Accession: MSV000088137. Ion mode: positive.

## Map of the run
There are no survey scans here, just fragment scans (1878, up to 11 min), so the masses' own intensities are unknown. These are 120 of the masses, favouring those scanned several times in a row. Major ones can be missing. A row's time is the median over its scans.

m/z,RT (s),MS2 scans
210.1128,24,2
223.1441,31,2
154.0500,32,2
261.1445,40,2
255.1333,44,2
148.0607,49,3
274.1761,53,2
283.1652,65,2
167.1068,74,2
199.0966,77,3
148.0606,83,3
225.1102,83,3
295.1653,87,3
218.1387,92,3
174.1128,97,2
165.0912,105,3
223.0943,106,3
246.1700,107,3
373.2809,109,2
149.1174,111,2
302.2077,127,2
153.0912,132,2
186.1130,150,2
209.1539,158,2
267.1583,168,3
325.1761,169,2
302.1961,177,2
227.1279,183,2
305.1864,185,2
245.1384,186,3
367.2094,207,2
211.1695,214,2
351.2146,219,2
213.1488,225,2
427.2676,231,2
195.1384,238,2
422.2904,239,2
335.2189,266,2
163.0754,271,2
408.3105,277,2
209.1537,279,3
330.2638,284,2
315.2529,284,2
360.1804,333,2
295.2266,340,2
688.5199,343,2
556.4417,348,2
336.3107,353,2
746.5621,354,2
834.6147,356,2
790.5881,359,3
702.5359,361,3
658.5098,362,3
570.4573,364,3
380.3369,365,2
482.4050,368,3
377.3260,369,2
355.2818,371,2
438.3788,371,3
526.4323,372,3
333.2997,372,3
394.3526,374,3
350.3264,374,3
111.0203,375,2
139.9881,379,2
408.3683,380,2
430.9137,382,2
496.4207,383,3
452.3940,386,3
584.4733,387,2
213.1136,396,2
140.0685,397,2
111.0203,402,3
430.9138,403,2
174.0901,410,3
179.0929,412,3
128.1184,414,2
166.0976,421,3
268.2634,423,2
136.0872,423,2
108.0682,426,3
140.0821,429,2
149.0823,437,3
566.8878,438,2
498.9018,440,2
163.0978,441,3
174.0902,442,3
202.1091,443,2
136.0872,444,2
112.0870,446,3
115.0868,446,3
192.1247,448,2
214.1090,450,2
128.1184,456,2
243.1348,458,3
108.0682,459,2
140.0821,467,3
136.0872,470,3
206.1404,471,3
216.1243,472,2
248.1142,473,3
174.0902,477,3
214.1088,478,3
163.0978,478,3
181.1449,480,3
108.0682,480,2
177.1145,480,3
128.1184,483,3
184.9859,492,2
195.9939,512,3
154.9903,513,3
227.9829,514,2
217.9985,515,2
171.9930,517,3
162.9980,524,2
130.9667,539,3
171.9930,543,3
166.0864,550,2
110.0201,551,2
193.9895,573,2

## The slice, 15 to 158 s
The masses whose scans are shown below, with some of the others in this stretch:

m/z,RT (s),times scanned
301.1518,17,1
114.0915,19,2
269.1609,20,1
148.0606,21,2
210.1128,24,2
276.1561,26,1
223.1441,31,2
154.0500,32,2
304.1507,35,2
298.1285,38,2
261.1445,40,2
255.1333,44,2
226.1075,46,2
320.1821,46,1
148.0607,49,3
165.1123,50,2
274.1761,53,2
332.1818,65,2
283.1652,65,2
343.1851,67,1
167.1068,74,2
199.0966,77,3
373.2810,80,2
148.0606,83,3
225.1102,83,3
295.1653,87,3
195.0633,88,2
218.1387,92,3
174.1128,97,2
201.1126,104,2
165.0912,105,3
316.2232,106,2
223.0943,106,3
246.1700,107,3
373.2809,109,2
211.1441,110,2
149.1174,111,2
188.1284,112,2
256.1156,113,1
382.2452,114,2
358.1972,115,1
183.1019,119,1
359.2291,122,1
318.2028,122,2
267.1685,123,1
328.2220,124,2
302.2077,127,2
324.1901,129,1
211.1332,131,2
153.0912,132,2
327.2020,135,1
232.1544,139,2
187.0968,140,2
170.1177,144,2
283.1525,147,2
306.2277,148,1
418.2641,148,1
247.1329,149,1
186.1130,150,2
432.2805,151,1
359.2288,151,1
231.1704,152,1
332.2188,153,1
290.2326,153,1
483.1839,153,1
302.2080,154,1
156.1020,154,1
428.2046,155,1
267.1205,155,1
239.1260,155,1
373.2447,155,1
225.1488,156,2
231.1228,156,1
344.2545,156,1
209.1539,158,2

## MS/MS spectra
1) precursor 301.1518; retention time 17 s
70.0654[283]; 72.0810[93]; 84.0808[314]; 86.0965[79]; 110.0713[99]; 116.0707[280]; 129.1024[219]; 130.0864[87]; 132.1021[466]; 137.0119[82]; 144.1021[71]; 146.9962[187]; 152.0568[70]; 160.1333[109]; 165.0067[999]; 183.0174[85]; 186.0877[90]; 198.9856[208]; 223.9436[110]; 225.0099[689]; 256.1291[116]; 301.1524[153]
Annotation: Best ion formula, uncertain: C12H21N4O5+. The call may need more than this one scan. Estimated probability 0.75.
Annotated peaks: 301.1524: C12H21N4O5+ precursor; 256.1291: C11H18N3O4+ (CH3NO lost); 186.0877: C7H12N3O3+ (C5H9NO2 lost); 160.1333: C8H18NO2+ (C4H3N3O3 lost); 144.1021: C7H14NO2+ (C5H7N3O3 lost); 132.1021: C6H14NO2+ (C6H7N3O3 lost); 130.0864: C6H12NO2+ (C6H9N3O3 lost); 129.1024: C6H13N2O+ (C6H8N2O4 lost); 116.0707: C5H10NO2+ (C7H11N3O3 lost); 110.0713: C5H8N3+ (C7H13NO5 lost); 86.0965: C5H12N+; 84.0808: C5H10N+; 72.0810: C4H10N+; 70.0654: C4H8N+

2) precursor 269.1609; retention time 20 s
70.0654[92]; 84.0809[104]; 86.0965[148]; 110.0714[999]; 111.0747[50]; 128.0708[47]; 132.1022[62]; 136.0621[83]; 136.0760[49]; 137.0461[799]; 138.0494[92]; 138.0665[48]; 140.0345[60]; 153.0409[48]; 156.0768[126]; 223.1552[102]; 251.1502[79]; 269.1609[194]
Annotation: Likely formula C12H20N4O3 ([M+H]+, ion C12H21N4O3+). Estimated probability 0.97.
Annotated peaks: 269.1609: C12H21N4O3+ precursor; 251.1502: C12H19N4O2+ (H2O lost); 223.1552: C11H19N4O+ (CH2O2 lost); 156.0768: C6H10N3O2+ (C6H11NO lost); 153.0409: C5H5N4O2+ (C7H16O lost); 140.0345: C6H6NO3+ (C6H15N3 lost); 138.0665: C6H8N3O+ (C6H13NO2 lost); 137.0461: C5H5N4O+ (C7H16O2 lost); 136.0760: C8H10NO+ (C4H11N3O2 lost); 132.1022: C6H14NO2+ (C6H7N3O lost); 128.0708: C6H10NO2+ (C6H11N3O lost); 110.0714: C5H8N3+ (C7H13NO3 lost); 86.0965: C5H12N+ (C7H9N3O3 lost); 84.0809: C5H10N+ (C7H11N3O3 lost); 70.0654: C4H8N+ (C8H13N3O3 lost)
Structure candidates for C12H20N4O3 [M+H]+, most likely first: 0.12 Histidinyl-Isoleucine, CCC(C)C(NC(=O)C(N)Cc1c[nH]cn1)C(=O)O; 0.10 Histidinyl-Leucine, CC(C)CC(NC(=O)C(N)Cc1c[nH]cn1)C(=O)O; 0.78 other

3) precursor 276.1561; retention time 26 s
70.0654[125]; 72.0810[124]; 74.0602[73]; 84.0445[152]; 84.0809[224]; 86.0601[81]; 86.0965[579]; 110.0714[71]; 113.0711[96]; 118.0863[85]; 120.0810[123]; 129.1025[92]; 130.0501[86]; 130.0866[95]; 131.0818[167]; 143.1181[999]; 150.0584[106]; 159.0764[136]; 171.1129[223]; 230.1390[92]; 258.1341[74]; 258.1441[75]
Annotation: Likely formula C11H21N3O5 ([M+H]+, ion C11H22N3O5+). Estimated probability 0.97.
Annotated peaks: 258.1441: C11H20N3O4+ (H2O lost); 171.1129: C8H15N2O2+ (C3H7NO3 lost); 159.0764: C6H11N2O3+ (C5H11NO2 lost); 143.1181: C7H15N2O+ (C4H7NO4 lost); 131.0818: C5H11N2O2+ (C6H11NO3 lost); 130.0866: C6H12NO2+ (C5H10N2O3 lost); 130.0501: C5H8NO3+ (C6H14N2O2 lost); 129.1025: C6H13N2O+ (C5H9NO4 lost); 120.0810: C8H10N+; 118.0863: C5H12NO2+ (C6H10N2O3 lost); 113.0711: C5H9N2O+ (C6H13NO4 lost); 110.0714: C5H8N3+ (C6H14O5 lost); 86.0965: C5H12N+ (C6H10N2O5 lost); 86.0601: C4H8NO+ (C7H14N2O4 lost); 84.0809: C5H10N+ (C6H12N2O5 lost); 84.0445: C4H6NO+ (C7H16N2O4 lost); 74.0602: C3H8NO+; 72.0810: C4H10N+; 70.0654: C4H8N+

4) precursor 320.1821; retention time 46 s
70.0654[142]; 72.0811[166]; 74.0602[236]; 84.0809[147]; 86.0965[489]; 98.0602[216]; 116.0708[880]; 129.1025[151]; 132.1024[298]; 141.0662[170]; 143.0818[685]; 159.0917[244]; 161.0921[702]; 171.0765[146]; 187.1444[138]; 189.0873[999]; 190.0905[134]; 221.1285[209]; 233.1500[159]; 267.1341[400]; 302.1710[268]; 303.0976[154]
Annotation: Likely formula C13H25N3O6 ([M+H]+, ion C13H26N3O6+). Estimated probability 0.97.
Annotated peaks: 302.1710: C13H24N3O5+ (H2O lost); 267.1341: C13H19N2O4+ (2 H2O + NH3 lost); 233.1500: C10H21N2O4+ (C3H5NO2 lost); 221.1285: C12H17N2O2+; 189.0873: C7H13N2O4+ (C6H13NO2 lost); 187.1444: C9H19N2O2+ (C4H7NO4 lost); 171.0765: C7H11N2O3+ (C6H15NO3 lost); 161.0921: C6H13N2O3+ (C7H13NO3 lost); 159.0917: C10H11N2+; 143.0818: C6H11N2O2+ (C7H15NO4 lost); 141.0662: C6H9N2O2+ (C7H17NO4 lost); 132.1024: C6H14NO2+ (C7H12N2O4 lost); 129.1025: C6H13N2O+ (C7H13NO5 lost); 116.0708: C5H10NO2+; 98.0602: C5H8NO+; 86.0965: C5H12N+; 84.0809: C5H10N+; 74.0602: C3H8NO+; 72.0811: C4H10N+; 70.0654: C4H8N+
Structure candidates for C13H25N3O6 [M+H]+, most likely first: 0.11 Ser-Thr-Ile, CCC(C)C(NC(=O)C(NC(=O)C(N)CO)C(C)O)C(=O)O; 0.09 Ser-Thr-Leu, CC(C)CC(NC(=O)C(NC(=O)C(N)CO)C(C)O)C(=O)O; 0.80 other

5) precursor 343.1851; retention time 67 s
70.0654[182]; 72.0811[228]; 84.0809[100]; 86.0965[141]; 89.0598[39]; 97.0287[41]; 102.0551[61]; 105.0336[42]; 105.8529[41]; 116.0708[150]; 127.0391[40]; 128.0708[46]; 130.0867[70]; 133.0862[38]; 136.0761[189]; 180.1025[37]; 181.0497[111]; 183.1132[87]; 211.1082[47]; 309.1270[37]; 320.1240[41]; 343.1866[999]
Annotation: Best ion formula, uncertain: C16H27N2O6+. This scan alone may not settle the call. Estimated probability 0.65.
Annotated peaks: 343.1866: C16H27N2O6+ precursor; 211.1082: C10H15N2O3+ (C6H12O3 lost); 183.1132: C9H15N2O2+ (C7H12O4 lost); 181.0497: C9H9O4+ (C7H18N2O2 lost); 180.1025: C10H14NO2+ (C6H13NO4 lost); 136.0761: C8H10NO+; 133.0862: C6H13O3+; 130.0867: C6H12NO2+; 128.0708: C6H10NO2+; 127.0391: C6H7O3+; 116.0708: C5H10NO2+; 105.0336: C7H5O+; 102.0551: C4H8NO2+; 97.0287: C5H5O2+; 89.0598: C4H9O2+; 86.0965: C5H12N+; 84.0809: C5H10N+; 72.0811: C4H10N+; 70.0654: C4H8N+

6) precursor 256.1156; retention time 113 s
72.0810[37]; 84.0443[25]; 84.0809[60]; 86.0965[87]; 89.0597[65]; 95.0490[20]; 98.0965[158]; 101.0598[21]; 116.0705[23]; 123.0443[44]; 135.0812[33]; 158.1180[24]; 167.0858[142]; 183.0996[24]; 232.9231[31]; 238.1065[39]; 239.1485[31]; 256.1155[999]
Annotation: Likely formula C10H19NO5 ([M+Na]+, ion C10H19NNaO5+). Estimated probability 0.93. Likely class: Carboxylic acids and derivatives. This ion alone may not settle the call.
Annotated peaks: 256.1155: C10H19NNaO5+ precursor; 183.0996: C8H16NaO3+ (C2H3NO2 lost); 158.1180: C8H16NO2+ (C2H3NaO3 lost); 135.0812: C9H11O+; 123.0443: C7H7O2+; 116.0705: C5H10NO2+ (C5H9NaO3 lost); 101.0598: C5H9O2+ (C5H10NNaO3 lost); 98.0965: C6H12N+ (C4H7NaO5 lost); 95.0490: C6H7O+; 89.0597: C4H9O2+ (C6H10NNaO3 lost); 86.0965: C5H12N+ (C5H7NaO5 lost); 84.0809: C5H10N+ (C5H9NaO5 lost); 84.0443: C4H6NO+ (C6H13NaO4 lost); 72.0810: C4H10N+ (C6H9NaO5 lost)

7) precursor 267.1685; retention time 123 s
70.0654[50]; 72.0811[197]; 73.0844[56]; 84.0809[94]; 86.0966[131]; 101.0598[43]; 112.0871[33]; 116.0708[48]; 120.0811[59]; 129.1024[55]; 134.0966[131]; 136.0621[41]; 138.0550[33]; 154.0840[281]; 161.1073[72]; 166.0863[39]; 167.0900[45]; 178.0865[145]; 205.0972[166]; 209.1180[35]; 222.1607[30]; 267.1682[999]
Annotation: Ion formula C12H24N2NaO3+; adduct and structure open. Estimated probability 0.91.
Annotated peaks: 267.1682: C12H24N2NaO3+ precursor; 166.0863: C9H12NO2+; 161.1073: C10H13N2+; 154.0840: C6H13NNaO2+ (C6H11NO lost); 138.0550: C7H8NO2+; 134.0966: C9H12N+; 129.1024: C6H13N2O+ (C6H11NaO2 lost); 120.0811: C8H10N+; 116.0708: C5H10NO2+ (C7H14NNaO lost); 101.0598: C5H9O2+ (C7H15N2NaO lost); 86.0966: C5H12N+ (C7H12NNaO3 lost); 84.0809: C5H10N+ (C7H14NNaO3 lost); 72.0811: C4H10N+ (C8H14NNaO3 lost); 70.0654: C4H8N+ (C8H16NNaO3 lost)
Structure candidates for C12H24N2O3 [M+Na]+, most likely first: 0.08 Leucylleucine, CC(C)CC(N)C(=O)NC(CC(C)C)C(=O)O; 0.06 H-Ile-Leu-OH, CCC(C)C(N)C(=O)NC(CC(C)C)C(=O)O; 0.05 Isoleucylisoleucine, CCC(C)C(N)C(=O)NC(C(=O)O)C(C)CC; 0.81 other

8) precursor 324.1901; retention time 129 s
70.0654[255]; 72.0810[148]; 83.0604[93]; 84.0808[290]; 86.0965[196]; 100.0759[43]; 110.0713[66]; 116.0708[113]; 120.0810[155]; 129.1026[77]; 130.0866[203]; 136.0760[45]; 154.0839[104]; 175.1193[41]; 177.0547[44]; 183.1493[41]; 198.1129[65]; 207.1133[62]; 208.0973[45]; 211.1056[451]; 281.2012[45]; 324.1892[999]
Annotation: Likely formula C14H27N3O4 ([M+Na]+, ion C14H27N3NaO4+). This ion alone may not settle the call. Estimated probability 0.90.
Annotated peaks: 324.1892: C14H27N3NaO4+ precursor; 211.1056: C8H16N2NaO3+ (C6H11NO lost); 208.0973: C11H14NO3+; 207.1133: C11H15N2O2+; 198.1129: C10H16NO3+ (C4H11N2NaO lost); 183.1493: C10H19N2O+ (C4H8NNaO3 lost); 177.0547: C10H9O3+; 154.0839: C6H13NNaO2+ (C8H14N2O2 lost); 136.0760: C8H10NO+; 130.0866: C6H12NO2+ (C8H15N2NaO2 lost); 129.1026: C6H13N2O+ (C8H14NNaO3 lost); 120.0810: C8H10N+; 116.0708: C5H10NO2+; 110.0713: C5H8N3+; 100.0759: C5H10NO+; 86.0965: C5H12N+; 84.0808: C5H10N+; 83.0604: C4H7N2+; 72.0810: C4H10N+; 70.0654: C4H8N+

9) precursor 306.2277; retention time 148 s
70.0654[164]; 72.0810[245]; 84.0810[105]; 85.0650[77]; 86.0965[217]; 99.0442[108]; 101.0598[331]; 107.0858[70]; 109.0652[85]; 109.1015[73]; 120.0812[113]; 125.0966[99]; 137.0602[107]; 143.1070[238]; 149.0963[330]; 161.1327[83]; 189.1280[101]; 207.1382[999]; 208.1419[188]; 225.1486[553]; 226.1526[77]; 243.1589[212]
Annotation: Best ion formula, uncertain: C15H32NO5+. Estimated probability 0.81.
Annotated peaks: 243.1589: C13H23O4+; 225.1486: C13H21O3+; 207.1382: C13H19O2+; 189.1280: C13H17O+; 161.1327: C12H17+; 149.0963: C10H13O+; 143.1070: C8H15O2+ (C7H17NO3 lost); 137.0602: C8H9O2+; 125.0966: C8H13O+; 109.1015: C8H13+; 109.0652: C7H9O+; 107.0858: C8H11+; 101.0598: C5H9O2+; 99.0442: C5H7O2+; 85.0650: C5H9O+

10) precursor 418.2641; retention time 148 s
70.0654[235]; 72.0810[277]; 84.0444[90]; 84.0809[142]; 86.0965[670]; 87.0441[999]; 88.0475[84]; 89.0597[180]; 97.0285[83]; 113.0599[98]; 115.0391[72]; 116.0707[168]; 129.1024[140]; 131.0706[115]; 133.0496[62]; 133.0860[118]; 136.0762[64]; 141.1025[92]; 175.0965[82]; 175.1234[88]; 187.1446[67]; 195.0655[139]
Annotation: Best ion formula, uncertain: C17H40NO10+. This scan alone may not settle the call. Estimated probability 0.75.
Annotated peaks: 195.0655: C10H11O4+; 175.0965: C8H15O4+; 133.0860: C6H13O3+; 133.0496: C5H9O4+; 131.0706: C6H11O3+; 115.0391: C5H7O3+; 113.0599: C6H9O2+; 97.0285: C5H5O2+; 89.0597: C4H9O2+; 87.0441: C4H7O2+

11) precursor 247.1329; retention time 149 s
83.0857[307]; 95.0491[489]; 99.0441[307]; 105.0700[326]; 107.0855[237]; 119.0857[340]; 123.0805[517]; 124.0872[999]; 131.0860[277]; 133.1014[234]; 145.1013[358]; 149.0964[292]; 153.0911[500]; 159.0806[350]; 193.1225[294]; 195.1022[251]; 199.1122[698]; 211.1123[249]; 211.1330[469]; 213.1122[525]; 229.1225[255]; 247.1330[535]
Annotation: Losses from the precursor: H2O to 229.1225, 2 H2O to 211.1123. Low-mass fragments fit 149.0964 C10H13O+, 145.1013 C11H13+, 133.1014 C10H13+, 131.0860 C10H11+, 124.0872 C6H10N3+, 123.0805 C8H11O+, 119.0857 C9H11+, 107.0855 C8H11+, 105.0700 C8H9+, 99.0441 C5H7O2+, 95.0491 C6H7O+, 83.0857 C6H11+. No confident formula. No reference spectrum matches.

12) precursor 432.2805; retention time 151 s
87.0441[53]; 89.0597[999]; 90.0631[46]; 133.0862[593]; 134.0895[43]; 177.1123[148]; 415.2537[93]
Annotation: [M+NH4]+ of C18H38O10, probably Nonaethylene glycol, OCCOCCOCCOCCOCCOCCOCCOCCOCCO. Estimated probability 0.87.
Annotated peaks: 415.2537: C18H39O10+ (NH3 lost); 177.1123: C8H17O4+; 133.0862: C6H13O3+; 89.0597: C4H9O2+; 87.0441: C4H7O2+
Structure candidates for C18H38O10 [M+NH4]+, most likely first: 0.87 Nonaethylene glycol, OCCOCCOCCOCCOCCOCCOCCOCCOCCO; 0.13 other

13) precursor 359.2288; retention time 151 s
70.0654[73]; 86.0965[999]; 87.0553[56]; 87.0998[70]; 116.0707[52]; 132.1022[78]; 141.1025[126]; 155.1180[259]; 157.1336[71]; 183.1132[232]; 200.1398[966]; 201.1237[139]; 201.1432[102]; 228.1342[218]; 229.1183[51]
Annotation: Tentatively Asn-Leu-Ile, CCC(C)C(NC(=O)C(CC(C)C)NC(=O)C(N)CC(N)=O)C(=O)O or a related isomer (C16H30N4O5, [M+H]+). Estimated probability 0.52.
Annotated peaks: 229.1183: C10H17N2O4+ (C6H14N2O lost); 228.1342: C10H18N3O3+ (C6H13NO2 lost); 201.1237: C9H17N2O3+ (C7H14N2O2 lost); 200.1398: C9H18N3O2+ (C7H13NO3 lost); 183.1132: C9H15N2O2+ (C7H16N2O3 lost); 157.1336: C8H17N2O+; 155.1180: C8H15N2O+; 141.1025: C7H13N2O+; 132.1022: C6H14NO2+; 116.0707: C5H10NO2+; 87.0553: C3H7N2O+; 86.0965: C5H12N+; 70.0654: C4H8N+

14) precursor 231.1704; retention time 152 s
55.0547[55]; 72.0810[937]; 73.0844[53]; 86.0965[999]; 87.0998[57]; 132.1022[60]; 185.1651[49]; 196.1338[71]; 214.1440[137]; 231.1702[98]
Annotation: Likely formula C11H22N2O3 ([M+H]+, ion C11H23N2O3+). Estimated probability 0.98.
Annotated peaks: 231.1702: C11H23N2O3+ precursor; 214.1440: C11H20NO3+ (NH3 lost); 196.1338: C11H18NO2+ (H2O + NH3 lost); 185.1651: C10H21N2O+ (CH2O2 lost); 132.1022: C6H14NO2+ (C5H9NO lost); 86.0965: C5H12N+ (C6H11NO3 lost); 72.0810: C4H10N+ (C7H13NO3 lost); 55.0547: C4H7+ (C7H16N2O3 lost)
Structure candidates for C11H22N2O3 [M+H]+, most likely first: 0.17 Valylleucine, CC(C)CC(NC(=O)C(N)C(C)C)C(=O)O; 0.11 ValylIsoleucine, CCC(C)C(NC(=O)C(N)C(C)C)C(=O)O; 0.72 other

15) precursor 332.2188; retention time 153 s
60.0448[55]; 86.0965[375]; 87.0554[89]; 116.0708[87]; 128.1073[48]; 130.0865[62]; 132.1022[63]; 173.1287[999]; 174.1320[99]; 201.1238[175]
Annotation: Likely formula C15H29N3O5 ([M+H]+, ion C15H30N3O5+). Estimated probability 0.97. Likely class: Carboxylic acids and derivatives.
Annotated peaks: 201.1238: C9H17N2O3+ (C6H13NO2 lost); 173.1287: C8H17N2O2+ (C7H13NO3 lost); 132.1022: C6H14NO2+; 130.0865: C6H12NO2+; 128.1073: C7H14NO+; 116.0708: C5H10NO2+; 87.0554: C3H7N2O+; 86.0965: C5H12N+; 60.0448: C2H6NO+
Structure candidates for C15H29N3O5 [M+H]+, most likely first: 0.16 Ser-Ile-Ile, CCC(C)C(NC(=O)C(NC(=O)C(N)CO)C(C)CC)C(=O)O; 0.10 Ser-Ile-Leu, CCC(C)C(NC(=O)C(N)CO)C(=O)NC(CC(C)C)C(=O)O; 0.04 Ser-Leu-Leu, CC(C)CC(NC(=O)C(CC(C)C)NC(=O)C(N)CO)C(=O)O; 0.04 Ser-Leu-Ile, CCC(C)C(NC(=O)C(CC(C)C)NC(=O)C(N)CO)C(=O)O; 0.66 other

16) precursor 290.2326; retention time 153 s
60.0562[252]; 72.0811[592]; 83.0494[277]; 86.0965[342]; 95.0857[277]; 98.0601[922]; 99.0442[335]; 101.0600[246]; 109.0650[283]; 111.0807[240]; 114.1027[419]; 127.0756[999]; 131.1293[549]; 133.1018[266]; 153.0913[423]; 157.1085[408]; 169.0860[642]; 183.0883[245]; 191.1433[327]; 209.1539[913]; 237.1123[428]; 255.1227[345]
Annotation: Best ion formula, uncertain: C15H32NO4+. Estimated probability 0.56.
Annotated peaks: 209.1539: C13H21O2+; 191.1433: C13H19O+; 153.0913: C9H13O2+; 133.1018: C10H13+; 127.0756: C7H11O2+; 111.0807: C7H11O+; 109.0650: C7H9O+; 101.0600: C5H9O2+ (C10H23NO2 lost); 99.0442: C5H7O2+; 95.0857: C7H11+; 83.0494: C5H7O+

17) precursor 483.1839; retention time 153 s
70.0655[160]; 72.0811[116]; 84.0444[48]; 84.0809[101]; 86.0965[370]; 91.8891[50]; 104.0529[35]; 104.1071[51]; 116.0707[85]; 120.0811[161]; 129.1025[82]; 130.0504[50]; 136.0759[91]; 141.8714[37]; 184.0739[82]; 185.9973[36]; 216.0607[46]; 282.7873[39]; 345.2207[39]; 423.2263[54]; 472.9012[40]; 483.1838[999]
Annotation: Low-mass fragments fit 136.0759 C8H10NO+, 130.0504 C5H8NO3+, 129.1025 C6H13N2O+, 120.0811 C8H10N+, 116.0707 C5H10NO2+, 104.1071 C5H14NO+, 86.0965 C5H12N+, 84.0809 C5H10N+, 84.0444 C4H6NO+, 72.0811 C4H10N+, 70.0655 C4H8N+. No confident formula. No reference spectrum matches.

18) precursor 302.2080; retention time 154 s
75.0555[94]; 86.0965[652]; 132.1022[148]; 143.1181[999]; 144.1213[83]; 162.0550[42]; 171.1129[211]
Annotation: Likely formula C14H27N3O4 ([M+H]+, ion C14H28N3O4+). Estimated probability 0.99.
Annotated peaks: 171.1129: C8H15N2O2+ (C6H13NO2 lost); 162.0550: C9H8NO2+; 143.1181: C7H15N2O+ (C7H13NO3 lost); 132.1022: C6H14NO2+ (C8H14N2O2 lost); 86.0965: C5H12N+; 75.0555: C2H7N2O+
Structure candidates for C14H27N3O4 [M+H]+, most likely first: 0.17 Gly-Ile-Ile, CCC(C)C(NC(=O)C(NC(=O)CN)C(C)CC)C(=O)O; 0.05 Gly-Leu-Ile, CCC(C)C(NC(=O)C(CC(C)C)NC(=O)CN)C(=O)O; 0.04 Gly-Ile-Leu, CCC(C)C(NC(=O)CN)C(=O)NC(CC(C)C)C(=O)O; 0.74 other

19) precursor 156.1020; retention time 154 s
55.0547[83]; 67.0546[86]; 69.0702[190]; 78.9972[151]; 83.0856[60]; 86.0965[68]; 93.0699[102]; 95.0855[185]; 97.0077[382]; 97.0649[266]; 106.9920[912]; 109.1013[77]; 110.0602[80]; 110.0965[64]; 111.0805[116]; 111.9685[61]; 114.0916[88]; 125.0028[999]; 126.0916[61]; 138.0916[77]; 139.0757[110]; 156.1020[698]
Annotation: Ion formula C8H14NO2+; adduct and structure open. Much of the strong signal is not assigned to this ion.

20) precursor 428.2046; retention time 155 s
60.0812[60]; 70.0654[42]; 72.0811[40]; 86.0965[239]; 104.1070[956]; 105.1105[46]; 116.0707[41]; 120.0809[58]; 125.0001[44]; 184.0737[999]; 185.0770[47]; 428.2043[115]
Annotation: Probably LPC 9:1;O2, C17H34NO9P, as [M+H]+. Estimated probability 0.78.
Annotated peaks: 428.2043: C17H35NO9P+ precursor; 184.0737: C5H15NO4P+; 125.0001: C2H6O4P+; 120.0809: C8H10N+; 116.0707: C5H10NO2+; 104.1070: C5H14NO+; 86.0965: C5H12N+; 72.0811: C4H10N+; 70.0654: C4H8N+; 60.0812: C3H10N+

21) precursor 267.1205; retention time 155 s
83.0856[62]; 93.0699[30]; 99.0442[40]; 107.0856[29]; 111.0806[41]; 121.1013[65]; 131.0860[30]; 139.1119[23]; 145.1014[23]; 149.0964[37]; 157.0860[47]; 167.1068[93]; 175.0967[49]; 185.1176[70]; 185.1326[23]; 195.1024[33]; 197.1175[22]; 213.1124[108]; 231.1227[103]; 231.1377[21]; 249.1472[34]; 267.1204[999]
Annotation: Likely formula C12H20O5 ([M+Na]+, ion C12H20NaO5+). Estimated probability 0.90.
Annotated peaks: 267.1204: C12H20NaO5+ precursor; 231.1227: C11H19O5+ (CHNa lost); 213.1124: C11H17O4+ (CH3NaO lost); 197.1175: C11H17O3+ (CH3NaO2 lost); 195.1024: C11H15O3+; 185.1176: C10H17O3+ (C2H3NaO2 lost); 175.0967: C8H15O4+ (C4H5NaO lost); 167.1068: C10H15O2+ (C2H5NaO3 lost); 157.0860: C8H13O3+ (C4H7NaO2 lost); 149.0964: C10H13O+; 145.1014: C11H13+; 139.1119: C9H15O+ (C3H5NaO4 lost); 131.0860: C10H11+; 121.1013: C9H13+ (C3H7NaO5 lost); 111.0806: C7H11O+ (C5H9NaO4 lost); 107.0856: C8H11+ (C4H9NaO5 lost); 99.0442: C5H7O2+ (C7H13NaO3 lost); 93.0699: C7H9+ (C5H11NaO5 lost); 83.0856: C6H11+ (C6H9NaO5 lost)

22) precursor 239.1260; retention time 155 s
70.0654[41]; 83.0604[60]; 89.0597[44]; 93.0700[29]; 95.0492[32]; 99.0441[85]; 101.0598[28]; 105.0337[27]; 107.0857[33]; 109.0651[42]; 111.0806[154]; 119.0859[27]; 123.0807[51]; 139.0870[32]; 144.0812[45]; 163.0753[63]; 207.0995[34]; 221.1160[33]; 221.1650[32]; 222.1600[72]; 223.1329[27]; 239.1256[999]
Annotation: Losses from the precursor: H2O to 221.1160, CH4O to 207.0995. Low-mass fragments fit 144.0812 C10H10N+, 123.0807 C8H11O+, 111.0806 C7H11O+, 107.0857 C8H11+, 101.0598 C5H9O2+, 99.0441 C5H7O2+, 95.0492 C6H7O+, 93.0700 C7H9+, 89.0597 C4H9O2+, 83.0604 C4H7N2+, 70.0654 C4H8N+. No confident formula. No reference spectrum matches.

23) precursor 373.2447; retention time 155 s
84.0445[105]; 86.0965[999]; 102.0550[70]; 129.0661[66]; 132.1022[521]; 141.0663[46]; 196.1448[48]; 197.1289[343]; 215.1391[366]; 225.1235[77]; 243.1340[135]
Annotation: Tentatively Gln-Leu-Ile, CCC(C)C(NC(=O)C(CC(C)C)NC(=O)C(N)CCC(N)=O)C(=O)O or a related isomer (C17H32N4O5, [M+H]+). Estimated probability 0.51.
Annotated peaks: 243.1340: C11H19N2O4+ (C6H14N2O lost); 225.1235: C11H17N2O3+ (C6H16N2O2 lost); 215.1391: C10H19N2O3+ (C7H14N2O2 lost); 197.1289: C10H17N2O2+ (C7H16N2O3 lost); 196.1448: C10H18N3O+ (C7H15NO4 lost); 141.0663: C6H9N2O2+; 132.1022: C6H14NO2+; 129.0661: C5H9N2O2+; 102.0550: C4H8NO2+; 86.0965: C5H12N+; 84.0445: C4H6NO+

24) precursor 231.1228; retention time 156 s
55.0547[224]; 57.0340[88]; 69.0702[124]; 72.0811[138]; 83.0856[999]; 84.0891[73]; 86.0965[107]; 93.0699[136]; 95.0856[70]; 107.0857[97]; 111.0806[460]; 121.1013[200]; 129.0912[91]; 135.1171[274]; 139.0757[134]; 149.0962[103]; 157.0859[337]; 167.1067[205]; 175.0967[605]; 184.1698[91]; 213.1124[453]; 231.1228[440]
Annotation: Losses from the precursor: H2O to 213.1124, CH2O2 + H2O to 167.1067, C6H10O5 to 69.0702. Low-mass fragments fit 157.0859 C8H13O3+, 139.0757 C8H11O2+, 129.0912 C7H13O2+, 121.1013 C9H13+, 111.0806 C7H11O+, 107.0857 C8H11+, 95.0856 C7H11+, 93.0699 C7H9+, 86.0965 C5H12N+, 83.0856 C6H11+, 72.0811 C4H10N+, 69.0702 C5H9+, 57.0340 C3H5O+, 55.0547 C4H7+. No confident formula. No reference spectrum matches.

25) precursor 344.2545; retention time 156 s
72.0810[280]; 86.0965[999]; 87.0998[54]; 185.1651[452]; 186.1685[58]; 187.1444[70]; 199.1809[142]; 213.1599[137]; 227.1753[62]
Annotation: Likely formula C17H33N3O4 ([M+H]+, ion C17H34N3O4+). Estimated probability 0.99. Likely class: Polypeptides.
Annotated peaks: 227.1753: C12H23N2O2+ (C5H11NO2 lost); 213.1599: C11H21N2O2+ (C6H13NO2 lost); 199.1809: C11H23N2O+ (C6H11NO3 lost); 187.1444: C9H19N2O2+ (C8H15NO2 lost); 185.1651: C10H21N2O+ (C7H13NO3 lost); 86.0965: C5H12N+; 72.0810: C4H10N+
Structure candidates for C17H33N3O4 [M+H]+, most likely first: 0.06 Val-Ile-Ile, CCC(C)C(NC(=O)C(NC(=O)C(N)C(C)C)C(C)CC)C(=O)O; 0.04 Val-Ile-Leu, CCC(C)C(NC(=O)C(N)C(C)C)C(=O)NC(CC(C)C)C(=O)O; 0.03 Val-Leu-Ile, CCC(C)C(NC(=O)C(CC(C)C)NC(=O)C(N)C(C)C)C(=O)O; 0.87 other

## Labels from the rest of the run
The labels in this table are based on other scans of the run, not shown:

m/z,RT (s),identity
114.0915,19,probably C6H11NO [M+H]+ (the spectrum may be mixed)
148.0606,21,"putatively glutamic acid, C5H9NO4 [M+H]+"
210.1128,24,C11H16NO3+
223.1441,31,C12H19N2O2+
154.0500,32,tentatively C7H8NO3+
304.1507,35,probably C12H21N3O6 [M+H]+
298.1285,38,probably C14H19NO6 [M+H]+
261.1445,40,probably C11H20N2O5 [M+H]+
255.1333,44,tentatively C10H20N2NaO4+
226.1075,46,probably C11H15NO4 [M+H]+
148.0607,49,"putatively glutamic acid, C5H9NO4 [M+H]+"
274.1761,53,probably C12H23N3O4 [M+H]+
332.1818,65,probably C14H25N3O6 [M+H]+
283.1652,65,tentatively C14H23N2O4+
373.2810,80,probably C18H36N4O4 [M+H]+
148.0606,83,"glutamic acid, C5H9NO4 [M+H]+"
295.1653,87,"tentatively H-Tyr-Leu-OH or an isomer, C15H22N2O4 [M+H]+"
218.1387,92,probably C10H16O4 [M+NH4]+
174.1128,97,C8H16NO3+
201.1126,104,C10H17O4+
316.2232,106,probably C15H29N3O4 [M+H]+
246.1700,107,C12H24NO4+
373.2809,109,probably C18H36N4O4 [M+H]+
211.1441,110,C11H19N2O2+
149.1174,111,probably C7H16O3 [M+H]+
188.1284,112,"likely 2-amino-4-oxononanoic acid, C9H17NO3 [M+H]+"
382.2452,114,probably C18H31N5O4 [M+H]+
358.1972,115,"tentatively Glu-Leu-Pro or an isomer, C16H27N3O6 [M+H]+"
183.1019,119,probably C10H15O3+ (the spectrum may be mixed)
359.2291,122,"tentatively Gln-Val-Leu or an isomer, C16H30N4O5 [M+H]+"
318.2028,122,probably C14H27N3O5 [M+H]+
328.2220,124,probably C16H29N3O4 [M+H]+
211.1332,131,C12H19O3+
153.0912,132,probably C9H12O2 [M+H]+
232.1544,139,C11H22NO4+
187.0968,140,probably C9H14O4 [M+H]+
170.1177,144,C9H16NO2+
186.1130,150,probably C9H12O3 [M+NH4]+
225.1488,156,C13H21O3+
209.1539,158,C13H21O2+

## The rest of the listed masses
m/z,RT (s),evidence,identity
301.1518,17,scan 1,tentatively C12H21N4O5+
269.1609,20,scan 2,probably C12H20N4O3 [M+H]+
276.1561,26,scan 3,probably C11H21N3O5 [M+H]+
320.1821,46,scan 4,probably C13H25N3O6 [M+H]+
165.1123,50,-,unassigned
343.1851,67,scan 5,tentatively C16H27N2O6+
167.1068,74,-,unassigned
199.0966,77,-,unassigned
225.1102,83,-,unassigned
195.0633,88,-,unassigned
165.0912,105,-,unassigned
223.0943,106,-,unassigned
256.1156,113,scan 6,probably C10H19NO5 [M+Na]+
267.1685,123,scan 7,C12H24N2NaO3+
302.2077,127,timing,probably [M+H]+ of the molecule that gives 324.1901 (C14H27N3O4)
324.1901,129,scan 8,probably C14H27N3O4 [M+Na]+
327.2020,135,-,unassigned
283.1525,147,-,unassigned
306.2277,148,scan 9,tentatively C15H32NO5+
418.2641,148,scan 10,tentatively C17H40NO10+
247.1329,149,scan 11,unassigned
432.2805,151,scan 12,"likely Nonaethylene glycol, C18H38O10 [M+NH4]+, usually a lab contaminant"
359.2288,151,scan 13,"tentatively Asn-Leu-Ile or an isomer, C16H30N4O5 [M+H]+"
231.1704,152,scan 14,probably C11H22N2O3 [M+H]+
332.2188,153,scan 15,probably C15H29N3O5 [M+H]+
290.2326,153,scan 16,tentatively C15H32NO4+
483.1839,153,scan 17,unassigned
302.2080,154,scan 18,probably C14H27N3O4 [M+H]+
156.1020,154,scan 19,probably C8H14NO2+ (the spectrum may be mixed)
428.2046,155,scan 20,"likely LPC 9:1;O2, C17H34NO9P [M+H]+"
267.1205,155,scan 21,probably C12H20O5 [M+Na]+
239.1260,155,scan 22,unassigned
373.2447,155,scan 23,"tentatively Gln-Leu-Ile or an isomer, C17H32N4O5 [M+H]+"
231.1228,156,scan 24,unassigned
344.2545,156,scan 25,probably C17H33N3O4 [M+H]+

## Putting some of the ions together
- At 129 s, 2 masses probably come from one molecule, C14H27N3O4: 324.1901 [M+Na]+ and 302.2077 [M+H]+.